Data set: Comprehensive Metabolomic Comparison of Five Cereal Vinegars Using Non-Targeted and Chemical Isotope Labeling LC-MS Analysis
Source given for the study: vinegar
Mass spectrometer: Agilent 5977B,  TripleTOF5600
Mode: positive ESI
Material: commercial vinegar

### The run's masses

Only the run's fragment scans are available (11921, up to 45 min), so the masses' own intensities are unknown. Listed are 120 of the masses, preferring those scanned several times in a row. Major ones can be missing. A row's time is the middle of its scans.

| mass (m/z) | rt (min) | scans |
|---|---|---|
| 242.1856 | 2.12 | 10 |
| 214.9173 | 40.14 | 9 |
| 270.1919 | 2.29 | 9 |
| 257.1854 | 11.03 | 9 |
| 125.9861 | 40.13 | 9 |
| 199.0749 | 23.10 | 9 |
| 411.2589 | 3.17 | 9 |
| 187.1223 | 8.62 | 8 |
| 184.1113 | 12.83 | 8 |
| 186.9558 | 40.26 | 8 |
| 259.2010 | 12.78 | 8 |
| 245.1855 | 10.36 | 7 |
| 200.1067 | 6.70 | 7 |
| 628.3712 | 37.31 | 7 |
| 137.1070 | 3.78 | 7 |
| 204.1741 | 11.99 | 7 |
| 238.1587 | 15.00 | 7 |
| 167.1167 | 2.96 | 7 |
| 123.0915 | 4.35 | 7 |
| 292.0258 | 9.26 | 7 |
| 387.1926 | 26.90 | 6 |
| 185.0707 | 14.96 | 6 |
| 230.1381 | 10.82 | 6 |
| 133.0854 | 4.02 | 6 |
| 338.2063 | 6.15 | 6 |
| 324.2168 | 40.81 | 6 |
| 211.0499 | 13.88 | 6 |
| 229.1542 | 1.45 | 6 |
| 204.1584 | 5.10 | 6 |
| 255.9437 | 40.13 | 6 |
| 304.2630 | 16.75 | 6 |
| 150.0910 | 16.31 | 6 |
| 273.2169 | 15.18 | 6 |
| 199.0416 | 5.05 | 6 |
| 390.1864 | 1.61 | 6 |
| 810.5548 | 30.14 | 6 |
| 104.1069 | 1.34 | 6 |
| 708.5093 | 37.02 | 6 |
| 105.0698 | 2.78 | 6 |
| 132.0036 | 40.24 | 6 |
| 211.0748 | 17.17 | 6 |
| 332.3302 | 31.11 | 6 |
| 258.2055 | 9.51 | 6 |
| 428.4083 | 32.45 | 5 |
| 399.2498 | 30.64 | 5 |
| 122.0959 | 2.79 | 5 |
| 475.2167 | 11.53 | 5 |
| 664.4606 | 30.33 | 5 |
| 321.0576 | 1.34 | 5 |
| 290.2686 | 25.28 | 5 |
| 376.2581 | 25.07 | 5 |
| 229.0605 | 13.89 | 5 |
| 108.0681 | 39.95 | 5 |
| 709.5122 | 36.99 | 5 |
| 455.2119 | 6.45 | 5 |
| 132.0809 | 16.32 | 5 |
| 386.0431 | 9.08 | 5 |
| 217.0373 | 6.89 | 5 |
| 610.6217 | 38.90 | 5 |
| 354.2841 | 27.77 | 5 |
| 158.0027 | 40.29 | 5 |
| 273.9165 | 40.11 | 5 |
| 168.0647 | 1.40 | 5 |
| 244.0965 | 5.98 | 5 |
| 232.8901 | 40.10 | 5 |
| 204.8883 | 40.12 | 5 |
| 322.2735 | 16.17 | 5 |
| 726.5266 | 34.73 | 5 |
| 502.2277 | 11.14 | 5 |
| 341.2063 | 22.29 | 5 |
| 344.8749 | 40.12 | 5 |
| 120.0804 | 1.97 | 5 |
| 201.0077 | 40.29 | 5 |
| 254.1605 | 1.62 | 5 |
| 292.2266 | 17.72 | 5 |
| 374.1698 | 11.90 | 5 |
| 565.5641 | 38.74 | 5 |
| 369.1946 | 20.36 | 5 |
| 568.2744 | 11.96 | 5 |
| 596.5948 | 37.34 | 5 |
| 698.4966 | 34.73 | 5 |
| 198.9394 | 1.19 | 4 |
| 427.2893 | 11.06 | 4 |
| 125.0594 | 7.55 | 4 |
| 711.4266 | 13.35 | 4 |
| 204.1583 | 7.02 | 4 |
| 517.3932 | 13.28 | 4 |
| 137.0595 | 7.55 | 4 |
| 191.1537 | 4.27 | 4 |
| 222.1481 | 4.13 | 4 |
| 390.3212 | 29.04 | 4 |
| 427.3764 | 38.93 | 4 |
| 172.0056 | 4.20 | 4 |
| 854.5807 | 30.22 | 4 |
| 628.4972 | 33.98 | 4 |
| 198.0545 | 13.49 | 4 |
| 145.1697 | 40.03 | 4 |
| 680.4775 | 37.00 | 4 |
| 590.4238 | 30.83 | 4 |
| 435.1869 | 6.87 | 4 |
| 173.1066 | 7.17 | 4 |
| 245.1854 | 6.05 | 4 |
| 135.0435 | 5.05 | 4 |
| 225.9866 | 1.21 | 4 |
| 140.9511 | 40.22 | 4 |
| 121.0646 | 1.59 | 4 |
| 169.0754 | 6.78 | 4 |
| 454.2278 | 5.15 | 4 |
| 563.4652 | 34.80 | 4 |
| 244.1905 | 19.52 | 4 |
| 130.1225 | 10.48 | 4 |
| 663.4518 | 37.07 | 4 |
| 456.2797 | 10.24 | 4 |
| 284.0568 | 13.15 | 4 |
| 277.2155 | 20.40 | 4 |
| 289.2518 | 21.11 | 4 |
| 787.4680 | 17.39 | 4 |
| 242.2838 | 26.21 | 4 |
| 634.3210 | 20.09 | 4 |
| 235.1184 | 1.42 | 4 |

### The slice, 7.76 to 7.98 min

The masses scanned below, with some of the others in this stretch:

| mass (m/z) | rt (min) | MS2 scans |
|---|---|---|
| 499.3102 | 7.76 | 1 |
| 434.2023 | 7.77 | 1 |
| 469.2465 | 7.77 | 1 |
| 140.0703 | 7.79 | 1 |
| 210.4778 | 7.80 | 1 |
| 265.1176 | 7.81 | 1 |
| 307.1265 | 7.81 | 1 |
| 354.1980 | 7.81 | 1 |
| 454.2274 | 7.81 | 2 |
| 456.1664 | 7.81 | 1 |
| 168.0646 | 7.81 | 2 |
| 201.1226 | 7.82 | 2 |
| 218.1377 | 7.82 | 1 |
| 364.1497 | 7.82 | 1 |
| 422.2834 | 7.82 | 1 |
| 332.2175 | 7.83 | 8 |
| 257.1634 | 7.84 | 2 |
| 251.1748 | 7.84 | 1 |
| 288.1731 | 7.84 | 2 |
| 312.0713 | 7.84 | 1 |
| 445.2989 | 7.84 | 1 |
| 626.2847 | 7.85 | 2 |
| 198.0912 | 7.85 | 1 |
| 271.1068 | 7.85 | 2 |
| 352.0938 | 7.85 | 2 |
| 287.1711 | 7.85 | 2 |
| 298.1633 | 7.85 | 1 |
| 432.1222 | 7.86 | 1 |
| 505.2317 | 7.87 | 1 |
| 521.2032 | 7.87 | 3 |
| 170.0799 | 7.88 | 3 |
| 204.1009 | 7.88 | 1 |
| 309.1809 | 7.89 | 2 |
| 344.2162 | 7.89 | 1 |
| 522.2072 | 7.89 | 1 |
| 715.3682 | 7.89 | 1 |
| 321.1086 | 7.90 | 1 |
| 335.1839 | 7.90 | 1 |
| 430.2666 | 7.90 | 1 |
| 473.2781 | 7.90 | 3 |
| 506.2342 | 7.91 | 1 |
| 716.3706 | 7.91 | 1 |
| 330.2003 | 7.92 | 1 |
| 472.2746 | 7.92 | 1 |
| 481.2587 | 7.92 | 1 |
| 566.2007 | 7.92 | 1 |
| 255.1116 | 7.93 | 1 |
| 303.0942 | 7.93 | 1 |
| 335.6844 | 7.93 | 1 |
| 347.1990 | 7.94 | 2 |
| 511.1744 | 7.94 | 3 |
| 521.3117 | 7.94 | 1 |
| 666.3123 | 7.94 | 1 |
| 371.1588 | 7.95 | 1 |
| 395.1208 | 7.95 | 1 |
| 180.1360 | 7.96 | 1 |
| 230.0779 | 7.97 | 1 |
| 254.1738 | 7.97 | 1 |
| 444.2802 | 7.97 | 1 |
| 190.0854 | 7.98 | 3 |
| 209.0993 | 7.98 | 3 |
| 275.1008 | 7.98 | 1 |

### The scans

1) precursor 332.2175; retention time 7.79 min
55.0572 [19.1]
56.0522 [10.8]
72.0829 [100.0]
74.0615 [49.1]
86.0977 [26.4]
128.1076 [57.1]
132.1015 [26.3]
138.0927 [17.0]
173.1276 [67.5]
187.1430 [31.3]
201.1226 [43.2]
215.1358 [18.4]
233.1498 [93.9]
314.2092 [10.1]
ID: The ion is C15H30N3O5+. Estimated probability 1.00.
Assigned peaks: m/z 128.1076 C7H14NO+ | m/z 132.1015 C6H14NO2+ | m/z 173.1276 C8H17N2O2+ | m/z 187.1430 C9H19N2O2+ | m/z 201.1226 C9H17N2O3+ | m/z 233.1498 C10H21N2O4+ | m/z 314.2092 C15H28N3O4+

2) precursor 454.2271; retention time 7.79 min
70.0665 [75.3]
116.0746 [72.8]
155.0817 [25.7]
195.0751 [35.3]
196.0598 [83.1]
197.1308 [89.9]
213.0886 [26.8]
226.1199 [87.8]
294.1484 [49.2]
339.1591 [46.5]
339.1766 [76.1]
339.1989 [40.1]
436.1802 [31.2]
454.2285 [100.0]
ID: No annotation.

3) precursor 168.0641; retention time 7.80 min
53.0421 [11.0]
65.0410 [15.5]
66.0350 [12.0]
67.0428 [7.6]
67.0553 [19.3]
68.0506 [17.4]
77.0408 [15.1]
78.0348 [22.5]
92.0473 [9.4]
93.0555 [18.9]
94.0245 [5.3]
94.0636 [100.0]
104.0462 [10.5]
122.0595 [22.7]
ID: Ion C8H10NO3+, likely [M+H]+ of C8H9NO3; structure open.

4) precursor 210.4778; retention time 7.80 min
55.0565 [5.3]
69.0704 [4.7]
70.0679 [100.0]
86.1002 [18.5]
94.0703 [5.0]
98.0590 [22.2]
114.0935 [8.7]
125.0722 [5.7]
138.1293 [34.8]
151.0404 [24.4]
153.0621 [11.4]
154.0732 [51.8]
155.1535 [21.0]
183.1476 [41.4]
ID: No annotation.

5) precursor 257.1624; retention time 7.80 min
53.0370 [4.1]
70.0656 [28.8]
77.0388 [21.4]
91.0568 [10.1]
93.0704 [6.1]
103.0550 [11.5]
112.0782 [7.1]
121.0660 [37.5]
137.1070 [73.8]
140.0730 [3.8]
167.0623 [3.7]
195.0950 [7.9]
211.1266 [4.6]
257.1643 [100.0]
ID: The ion is C16H21N2O+. Estimated probability 0.99.
Assigned peaks: m/z 70.0656 C4H8N+ | m/z 77.0388 C6H5+ | m/z 93.0704 C7H9+ | m/z 103.0550 C8H7+ | m/z 121.0660 C8H9O+ | m/z 137.1070 C8H13N2+ | m/z 257.1643 precursor

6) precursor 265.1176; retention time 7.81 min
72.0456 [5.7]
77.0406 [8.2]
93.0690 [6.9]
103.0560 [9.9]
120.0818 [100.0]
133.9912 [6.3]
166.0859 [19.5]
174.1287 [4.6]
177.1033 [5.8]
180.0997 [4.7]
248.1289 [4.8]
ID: Tentative formulas, best first: C13H17N2O4+ 0.57. The first would be C13H16N2O4 as [M+H]+. Under C13H17N2O4+: fragment formulas: 177.1033 C10H13N2O+, 174.1287 C12H16N+, 166.0859 C9H12NO2+, 120.0818 C8H10N+, 93.0690 C7H9+, 72.0456 C3H6NO+.

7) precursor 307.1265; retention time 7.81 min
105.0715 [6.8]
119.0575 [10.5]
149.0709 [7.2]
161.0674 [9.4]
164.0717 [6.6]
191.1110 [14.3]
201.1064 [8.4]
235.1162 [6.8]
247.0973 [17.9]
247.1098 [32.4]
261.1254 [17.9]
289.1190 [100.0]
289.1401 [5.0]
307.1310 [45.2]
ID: Ion C15H19N2O5+, likely [M+H]+ of C15H18N2O5; structure open. Estimated probability 0.79.
Assigned peaks: m/z 149.0709 C8H9N2O+ | m/z 164.0717 C9H10NO2+ | m/z 247.0973 C14H15O4+ | m/z 261.1254 C14H17N2O3+ | m/z 289.1190 C15H17N2O4+ | m/z 307.1310 precursor

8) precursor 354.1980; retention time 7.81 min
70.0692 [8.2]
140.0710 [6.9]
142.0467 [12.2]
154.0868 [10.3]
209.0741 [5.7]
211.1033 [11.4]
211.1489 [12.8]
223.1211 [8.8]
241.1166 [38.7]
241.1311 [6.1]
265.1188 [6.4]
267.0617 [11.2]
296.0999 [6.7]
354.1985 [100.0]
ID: The ion is C15H29N3NaO5+. Another ion of the same compound would help confirm this.

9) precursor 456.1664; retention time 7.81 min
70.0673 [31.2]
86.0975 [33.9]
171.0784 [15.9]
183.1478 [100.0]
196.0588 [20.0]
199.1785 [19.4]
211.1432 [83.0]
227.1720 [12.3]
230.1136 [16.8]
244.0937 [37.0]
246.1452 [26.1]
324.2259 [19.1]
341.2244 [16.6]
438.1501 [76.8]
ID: Low-mass fragments fit 86.0975 C5H12N+. Often a marker: 86.0975 (leucine or isoleucine immonium); isomers are possible.

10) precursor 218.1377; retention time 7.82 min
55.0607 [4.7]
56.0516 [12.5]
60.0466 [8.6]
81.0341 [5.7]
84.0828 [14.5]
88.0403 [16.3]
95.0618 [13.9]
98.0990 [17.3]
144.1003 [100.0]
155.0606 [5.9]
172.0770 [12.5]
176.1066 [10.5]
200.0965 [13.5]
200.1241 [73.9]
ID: Tentative composition C10H20NO4+. This spectrum alone may not be enough to confirm it. Much of the strong signal is not assigned to this ion.

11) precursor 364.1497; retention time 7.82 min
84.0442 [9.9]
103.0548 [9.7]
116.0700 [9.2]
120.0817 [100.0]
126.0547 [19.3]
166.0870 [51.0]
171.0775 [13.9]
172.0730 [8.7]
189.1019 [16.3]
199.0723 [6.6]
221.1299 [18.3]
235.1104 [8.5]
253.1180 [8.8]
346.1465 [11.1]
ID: The ion is C17H22N3O6+. Estimated probability 0.97.
Assigned peaks: m/z 84.0442 C4H6NO+ | m/z 103.0548 C8H7+ | m/z 116.0700 C5H10NO2+ | m/z 120.0817 C8H10N+ | m/z 126.0547 C6H8NO2+ | m/z 166.0870 C9H12NO2+ | m/z 171.0775 C7H11N2O3+ | m/z 189.1019 C11H13N2O+ | m/z 199.0723 C8H11N2O4+ | m/z 221.1299 C12H17N2O2+ | m/z 253.1180 C12H17N2O4+

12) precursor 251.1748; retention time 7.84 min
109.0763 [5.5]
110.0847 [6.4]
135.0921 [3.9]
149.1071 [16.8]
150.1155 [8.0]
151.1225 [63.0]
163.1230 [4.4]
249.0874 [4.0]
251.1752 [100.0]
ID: The ion is C14H23N2O2+. Estimated probability 0.99.
Assigned peaks: m/z 109.0763 C6H9N2+ | m/z 135.0921 C8H11N2+ | m/z 149.1071 C9H13N2+ | m/z 150.1155 C9H14N2+• | m/z 151.1225 C9H15N2+ | m/z 163.1230 C10H15N2+ | m/z 251.1752 precursor

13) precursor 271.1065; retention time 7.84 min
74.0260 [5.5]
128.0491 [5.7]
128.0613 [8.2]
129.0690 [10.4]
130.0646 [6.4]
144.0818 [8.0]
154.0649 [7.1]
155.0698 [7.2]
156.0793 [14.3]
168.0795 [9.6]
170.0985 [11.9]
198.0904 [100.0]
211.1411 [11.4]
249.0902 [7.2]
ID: Ion C15H15N2O3+, likely [M+H]+ of C15H14N2O3; structure open. Estimated probability 0.93.
Assigned peaks: m/z 128.0491 C9H6N+ | m/z 129.0690 C10H9+ | m/z 130.0646 C9H8N+ | m/z 144.0818 C10H10N+ | m/z 154.0649 C11H8N+ | m/z 155.0698 C8H11O3+ | m/z 198.0904 C13H12NO+

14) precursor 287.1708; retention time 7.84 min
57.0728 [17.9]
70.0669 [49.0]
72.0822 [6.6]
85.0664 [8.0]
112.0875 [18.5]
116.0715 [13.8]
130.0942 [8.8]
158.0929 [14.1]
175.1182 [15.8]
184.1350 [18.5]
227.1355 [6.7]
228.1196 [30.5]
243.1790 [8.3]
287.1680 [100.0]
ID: Low-mass fragments fit 116.0715 C5H10NO2+.

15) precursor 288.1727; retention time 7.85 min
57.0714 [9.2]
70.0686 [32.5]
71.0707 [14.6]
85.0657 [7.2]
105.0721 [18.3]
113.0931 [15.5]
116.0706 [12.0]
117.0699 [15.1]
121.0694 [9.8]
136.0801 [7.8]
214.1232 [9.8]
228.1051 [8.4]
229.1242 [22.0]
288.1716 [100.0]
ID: Low-mass fragments fit 117.0699 C9H9+, 116.0706 C5H10NO2+, 85.0657 C5H9O+.

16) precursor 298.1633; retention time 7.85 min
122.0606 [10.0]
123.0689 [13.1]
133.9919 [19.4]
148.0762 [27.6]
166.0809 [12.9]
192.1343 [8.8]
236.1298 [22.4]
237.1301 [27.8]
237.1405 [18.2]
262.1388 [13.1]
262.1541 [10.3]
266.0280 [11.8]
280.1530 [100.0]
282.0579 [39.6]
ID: Tentative composition C15H24NO5+. Estimated probability 0.63.
Assigned peaks: m/z 122.0606 C7H8NO+ | m/z 123.0689 C7H9NO+• | m/z 148.0762 C9H10NO+ | m/z 236.1298 C13H18NO3+ | m/z 280.1530 C15H22NO4+

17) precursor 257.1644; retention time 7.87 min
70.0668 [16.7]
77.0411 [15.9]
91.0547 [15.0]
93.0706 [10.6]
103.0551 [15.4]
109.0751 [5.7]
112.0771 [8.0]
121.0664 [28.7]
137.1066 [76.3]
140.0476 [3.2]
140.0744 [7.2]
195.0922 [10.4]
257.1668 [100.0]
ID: Low-mass fragments fit 103.0551 C8H7+, 93.0706 C7H9+, 91.0547 C7H7+. Often a marker: 91.0547 (benzyl or tropylium); isomers are possible.

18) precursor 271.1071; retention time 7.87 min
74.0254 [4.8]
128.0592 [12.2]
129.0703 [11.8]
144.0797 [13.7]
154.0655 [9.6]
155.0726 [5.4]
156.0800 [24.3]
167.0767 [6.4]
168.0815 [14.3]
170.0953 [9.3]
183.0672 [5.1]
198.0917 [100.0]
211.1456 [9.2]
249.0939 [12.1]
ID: Ion C15H15N2O3+, likely [M+H]+ of C15H14N2O3; structure open. Estimated probability 0.92.
Assigned peaks: m/z 129.0703 C10H9+ | m/z 154.0655 C11H8N+ | m/z 156.0800 C11H10N+ | m/z 168.0815 C12H10N+ | m/z 198.0917 C13H12NO+

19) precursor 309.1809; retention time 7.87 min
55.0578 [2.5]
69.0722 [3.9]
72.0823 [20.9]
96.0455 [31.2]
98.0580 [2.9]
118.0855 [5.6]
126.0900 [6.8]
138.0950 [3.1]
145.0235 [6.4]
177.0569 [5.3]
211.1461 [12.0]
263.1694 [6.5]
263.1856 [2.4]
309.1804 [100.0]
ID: Low-mass fragments fit 118.0855 C5H12NO2+, 96.0455 C5H6NO+.

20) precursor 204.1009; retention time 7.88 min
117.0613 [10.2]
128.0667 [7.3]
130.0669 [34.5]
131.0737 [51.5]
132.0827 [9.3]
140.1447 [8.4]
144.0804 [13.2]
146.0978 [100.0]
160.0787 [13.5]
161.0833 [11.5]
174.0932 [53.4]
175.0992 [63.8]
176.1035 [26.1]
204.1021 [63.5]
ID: Tentative composition C12H14NO2+. This spectrum alone may not be enough to confirm it.

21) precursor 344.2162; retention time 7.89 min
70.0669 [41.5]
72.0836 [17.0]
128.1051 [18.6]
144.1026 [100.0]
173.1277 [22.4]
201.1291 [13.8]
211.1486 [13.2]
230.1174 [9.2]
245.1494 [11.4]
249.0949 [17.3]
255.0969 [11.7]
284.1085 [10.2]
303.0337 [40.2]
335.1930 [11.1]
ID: Low-mass fragments fit 144.1026 C7H14NO2+.

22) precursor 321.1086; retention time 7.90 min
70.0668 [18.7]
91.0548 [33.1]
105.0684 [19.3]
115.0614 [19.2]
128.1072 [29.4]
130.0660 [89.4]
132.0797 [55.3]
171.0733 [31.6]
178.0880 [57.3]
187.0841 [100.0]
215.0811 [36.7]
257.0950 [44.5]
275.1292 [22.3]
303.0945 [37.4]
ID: Losses from the precursor: CH2O2 + H2O to 257.0950. Low-mass fragments fit 130.0660 C9H8N+, 91.0548 C7H7+. Often a marker: 130.0660 (indole methylene), 91.0548 (benzyl or tropylium); isomers are possible.

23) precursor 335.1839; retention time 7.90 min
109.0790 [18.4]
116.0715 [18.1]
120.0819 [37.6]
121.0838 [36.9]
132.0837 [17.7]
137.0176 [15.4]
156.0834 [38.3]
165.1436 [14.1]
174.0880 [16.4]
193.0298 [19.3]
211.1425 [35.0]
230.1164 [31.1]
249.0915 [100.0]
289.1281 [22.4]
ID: Low-mass fragments fit 120.0819 C8H10N+, 116.0715 C5H10NO2+. Often a marker: 120.0819 (phenylalanine immonium); isomers are possible.

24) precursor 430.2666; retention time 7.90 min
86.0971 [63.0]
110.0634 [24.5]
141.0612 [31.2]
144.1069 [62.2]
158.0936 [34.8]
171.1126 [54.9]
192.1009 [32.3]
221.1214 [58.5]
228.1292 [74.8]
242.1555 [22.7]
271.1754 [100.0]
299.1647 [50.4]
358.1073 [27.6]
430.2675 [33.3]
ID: Low-mass fragments fit 86.0971 C5H12N+. Often a marker: 86.0971 (leucine or isoleucine immonium); isomers are possible.

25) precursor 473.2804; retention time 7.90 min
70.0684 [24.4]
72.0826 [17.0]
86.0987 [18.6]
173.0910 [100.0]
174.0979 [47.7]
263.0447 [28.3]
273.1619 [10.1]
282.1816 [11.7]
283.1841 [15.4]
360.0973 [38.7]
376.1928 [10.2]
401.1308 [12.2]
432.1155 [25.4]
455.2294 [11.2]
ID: Tentative composition C21H38N5O7+. The selected precursor is its M+1 isotope peak.

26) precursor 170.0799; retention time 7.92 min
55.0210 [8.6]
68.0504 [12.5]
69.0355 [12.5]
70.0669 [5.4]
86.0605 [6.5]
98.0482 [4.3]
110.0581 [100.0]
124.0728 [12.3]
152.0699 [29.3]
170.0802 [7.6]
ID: Tentative composition C8H12NO3+. Much of the strong signal is not assigned to this ion.

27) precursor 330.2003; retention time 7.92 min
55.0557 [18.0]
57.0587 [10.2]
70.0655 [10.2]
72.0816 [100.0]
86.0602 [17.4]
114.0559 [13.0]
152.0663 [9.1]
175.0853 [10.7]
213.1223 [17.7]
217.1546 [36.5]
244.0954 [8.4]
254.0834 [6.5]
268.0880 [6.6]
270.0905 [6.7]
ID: Low-mass fragments fit 114.0559 C5H8NO2+, 86.0602 C4H8NO+, 72.0816 C4H10N+, 70.0655 C4H8N+.

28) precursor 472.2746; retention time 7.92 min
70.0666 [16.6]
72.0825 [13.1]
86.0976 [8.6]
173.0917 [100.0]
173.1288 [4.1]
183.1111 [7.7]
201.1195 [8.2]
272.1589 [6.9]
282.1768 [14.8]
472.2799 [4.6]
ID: Ion C21H38N5O7+, likely [M+H]+ of C21H37N5O7; structure open. Estimated probability 0.98. Likely class: Polypeptides.
Assigned peaks: m/z 86.0976 C5H12N+ | m/z 173.0917 C7H13N2O3+ | m/z 173.1288 C8H17N2O2+ | m/z 272.1589 C12H22N3O4+ | m/z 282.1768 C9H24N5O5+ | m/z 472.2799 precursor
Candidates for C21H37N5O7 [M+H]+, with the chance of each: CC(C)C(NC(=O)C(N)C(C)O)C(=O)NC(C(=O)N1CCCC1C(=O)NCC(=O)O)C(C)C: 0.06 | CC(C)C(N)C(=O)NC(C(=O)NC(C(=O)N1CCCC1C(=O)NCC(=O)O)C(C)C)C(C)O (in silico): 0.05 | CCC(C)C(N)C(=O)NC(CO)C(=O)NC(C(=O)N1CCCC1C(=O)NCC(=O)O)C(C)C (in silico): 0.04 | not listed: 0.85

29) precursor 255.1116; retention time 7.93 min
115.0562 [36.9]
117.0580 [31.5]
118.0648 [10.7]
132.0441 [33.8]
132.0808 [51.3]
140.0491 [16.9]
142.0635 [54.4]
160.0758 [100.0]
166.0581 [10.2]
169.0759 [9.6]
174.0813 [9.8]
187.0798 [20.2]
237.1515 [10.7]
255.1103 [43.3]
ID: Low-mass fragments fit 132.0808 C9H10N+, 118.0648 C8H8N+.

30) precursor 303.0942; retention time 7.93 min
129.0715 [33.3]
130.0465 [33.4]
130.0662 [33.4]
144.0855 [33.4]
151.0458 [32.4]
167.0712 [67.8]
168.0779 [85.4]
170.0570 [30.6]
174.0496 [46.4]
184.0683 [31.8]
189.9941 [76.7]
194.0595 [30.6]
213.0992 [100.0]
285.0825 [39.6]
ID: Low-mass fragments fit 130.0662 C9H8N+. Often a marker: 130.0662 (indole methylene); isomers are possible.

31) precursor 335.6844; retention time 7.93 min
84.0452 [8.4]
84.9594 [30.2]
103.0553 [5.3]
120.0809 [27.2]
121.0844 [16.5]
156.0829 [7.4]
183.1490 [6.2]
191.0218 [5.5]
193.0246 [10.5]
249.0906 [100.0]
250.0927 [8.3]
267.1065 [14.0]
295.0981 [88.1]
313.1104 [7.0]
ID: Low-mass fragments fit 120.0809 C8H10N+, 103.0553 C8H7+, 84.0452 C4H6NO+. Often a marker: 120.0809 (phenylalanine immonium); isomers are possible.

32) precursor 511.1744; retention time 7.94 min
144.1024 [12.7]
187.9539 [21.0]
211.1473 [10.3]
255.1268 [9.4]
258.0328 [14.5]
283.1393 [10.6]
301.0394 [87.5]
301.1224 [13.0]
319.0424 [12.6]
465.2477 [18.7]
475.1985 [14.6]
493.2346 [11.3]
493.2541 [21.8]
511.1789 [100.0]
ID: Losses from the precursor: HCl to 475.1985. Low-mass fragments fit 144.1024 C7H14NO2+.

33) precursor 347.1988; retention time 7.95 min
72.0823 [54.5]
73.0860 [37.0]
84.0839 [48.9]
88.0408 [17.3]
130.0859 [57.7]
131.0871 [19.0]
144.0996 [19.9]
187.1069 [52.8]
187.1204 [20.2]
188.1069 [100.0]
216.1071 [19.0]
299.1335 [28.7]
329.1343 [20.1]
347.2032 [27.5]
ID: Tentative composition C15H28N3O6+. The selected precursor is its M+1 isotope peak.

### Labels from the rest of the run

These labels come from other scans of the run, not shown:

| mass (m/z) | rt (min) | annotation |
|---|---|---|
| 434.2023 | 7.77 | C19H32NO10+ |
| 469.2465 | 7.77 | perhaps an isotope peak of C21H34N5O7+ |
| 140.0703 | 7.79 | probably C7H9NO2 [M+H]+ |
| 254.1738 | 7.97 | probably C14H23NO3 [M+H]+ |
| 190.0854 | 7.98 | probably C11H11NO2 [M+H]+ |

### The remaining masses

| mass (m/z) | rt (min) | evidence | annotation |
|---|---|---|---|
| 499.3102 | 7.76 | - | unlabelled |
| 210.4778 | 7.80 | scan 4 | unlabelled |
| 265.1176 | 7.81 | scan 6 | unlabelled |
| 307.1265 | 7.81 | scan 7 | probably C15H18N2O5 [M+H]+ |
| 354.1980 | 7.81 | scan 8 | probably C15H29N3NaO5+ |
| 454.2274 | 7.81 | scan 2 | unlabelled |
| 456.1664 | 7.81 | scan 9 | unlabelled |
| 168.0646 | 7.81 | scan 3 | probably C8H9NO3 [M+H]+ |
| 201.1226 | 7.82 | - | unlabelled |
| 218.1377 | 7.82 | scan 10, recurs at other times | tentatively C10H20NO4+ (the spectrum may be mixed) (perhaps background, or a peak's tail) |
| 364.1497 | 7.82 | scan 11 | C17H22N3O6+ |
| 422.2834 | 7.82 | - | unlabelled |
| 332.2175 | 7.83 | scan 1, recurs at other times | C15H30N3O5+ (perhaps background, or a peak's tail) |
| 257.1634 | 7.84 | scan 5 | C16H21N2O+ |
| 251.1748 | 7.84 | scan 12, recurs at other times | C14H23N2O2+ (perhaps background, or a peak's tail) |
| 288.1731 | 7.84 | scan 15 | unlabelled |
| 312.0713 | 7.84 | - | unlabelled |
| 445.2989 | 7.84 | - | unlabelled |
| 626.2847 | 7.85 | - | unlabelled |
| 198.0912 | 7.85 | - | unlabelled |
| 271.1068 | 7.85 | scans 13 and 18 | probably C15H14N2O3 [M+H]+ |
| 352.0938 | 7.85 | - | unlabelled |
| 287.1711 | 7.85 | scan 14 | unlabelled |
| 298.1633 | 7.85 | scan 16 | tentatively C15H24NO5+ |
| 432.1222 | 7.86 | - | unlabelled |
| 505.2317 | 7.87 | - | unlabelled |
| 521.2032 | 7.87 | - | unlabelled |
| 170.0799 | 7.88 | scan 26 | tentatively C8H12NO3+ (the spectrum may be mixed) |
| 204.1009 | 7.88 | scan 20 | tentatively C12H14NO2+ |
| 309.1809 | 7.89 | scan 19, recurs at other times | unlabelled (perhaps background, or a peak's tail) |
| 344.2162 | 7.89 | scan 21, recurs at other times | unlabelled (perhaps background, or a peak's tail) |
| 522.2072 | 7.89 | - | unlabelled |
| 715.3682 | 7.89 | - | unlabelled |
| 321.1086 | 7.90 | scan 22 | unlabelled |
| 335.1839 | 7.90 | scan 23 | unlabelled |
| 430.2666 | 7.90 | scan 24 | unlabelled |
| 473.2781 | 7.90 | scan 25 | perhaps an isotope peak of C21H38N5O7+ |
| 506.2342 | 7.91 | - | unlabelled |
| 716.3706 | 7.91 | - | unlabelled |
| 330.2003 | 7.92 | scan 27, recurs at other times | unlabelled (perhaps background, or a peak's tail) |
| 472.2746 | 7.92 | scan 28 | probably C21H37N5O7 [M+H]+ |
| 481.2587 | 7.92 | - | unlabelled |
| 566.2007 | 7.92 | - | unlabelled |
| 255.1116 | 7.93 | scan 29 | unlabelled |
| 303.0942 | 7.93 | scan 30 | unlabelled |
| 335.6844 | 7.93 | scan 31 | unlabelled |
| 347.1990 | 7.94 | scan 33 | perhaps an isotope peak of C15H28N3O6+ |
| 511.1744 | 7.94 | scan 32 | unlabelled |
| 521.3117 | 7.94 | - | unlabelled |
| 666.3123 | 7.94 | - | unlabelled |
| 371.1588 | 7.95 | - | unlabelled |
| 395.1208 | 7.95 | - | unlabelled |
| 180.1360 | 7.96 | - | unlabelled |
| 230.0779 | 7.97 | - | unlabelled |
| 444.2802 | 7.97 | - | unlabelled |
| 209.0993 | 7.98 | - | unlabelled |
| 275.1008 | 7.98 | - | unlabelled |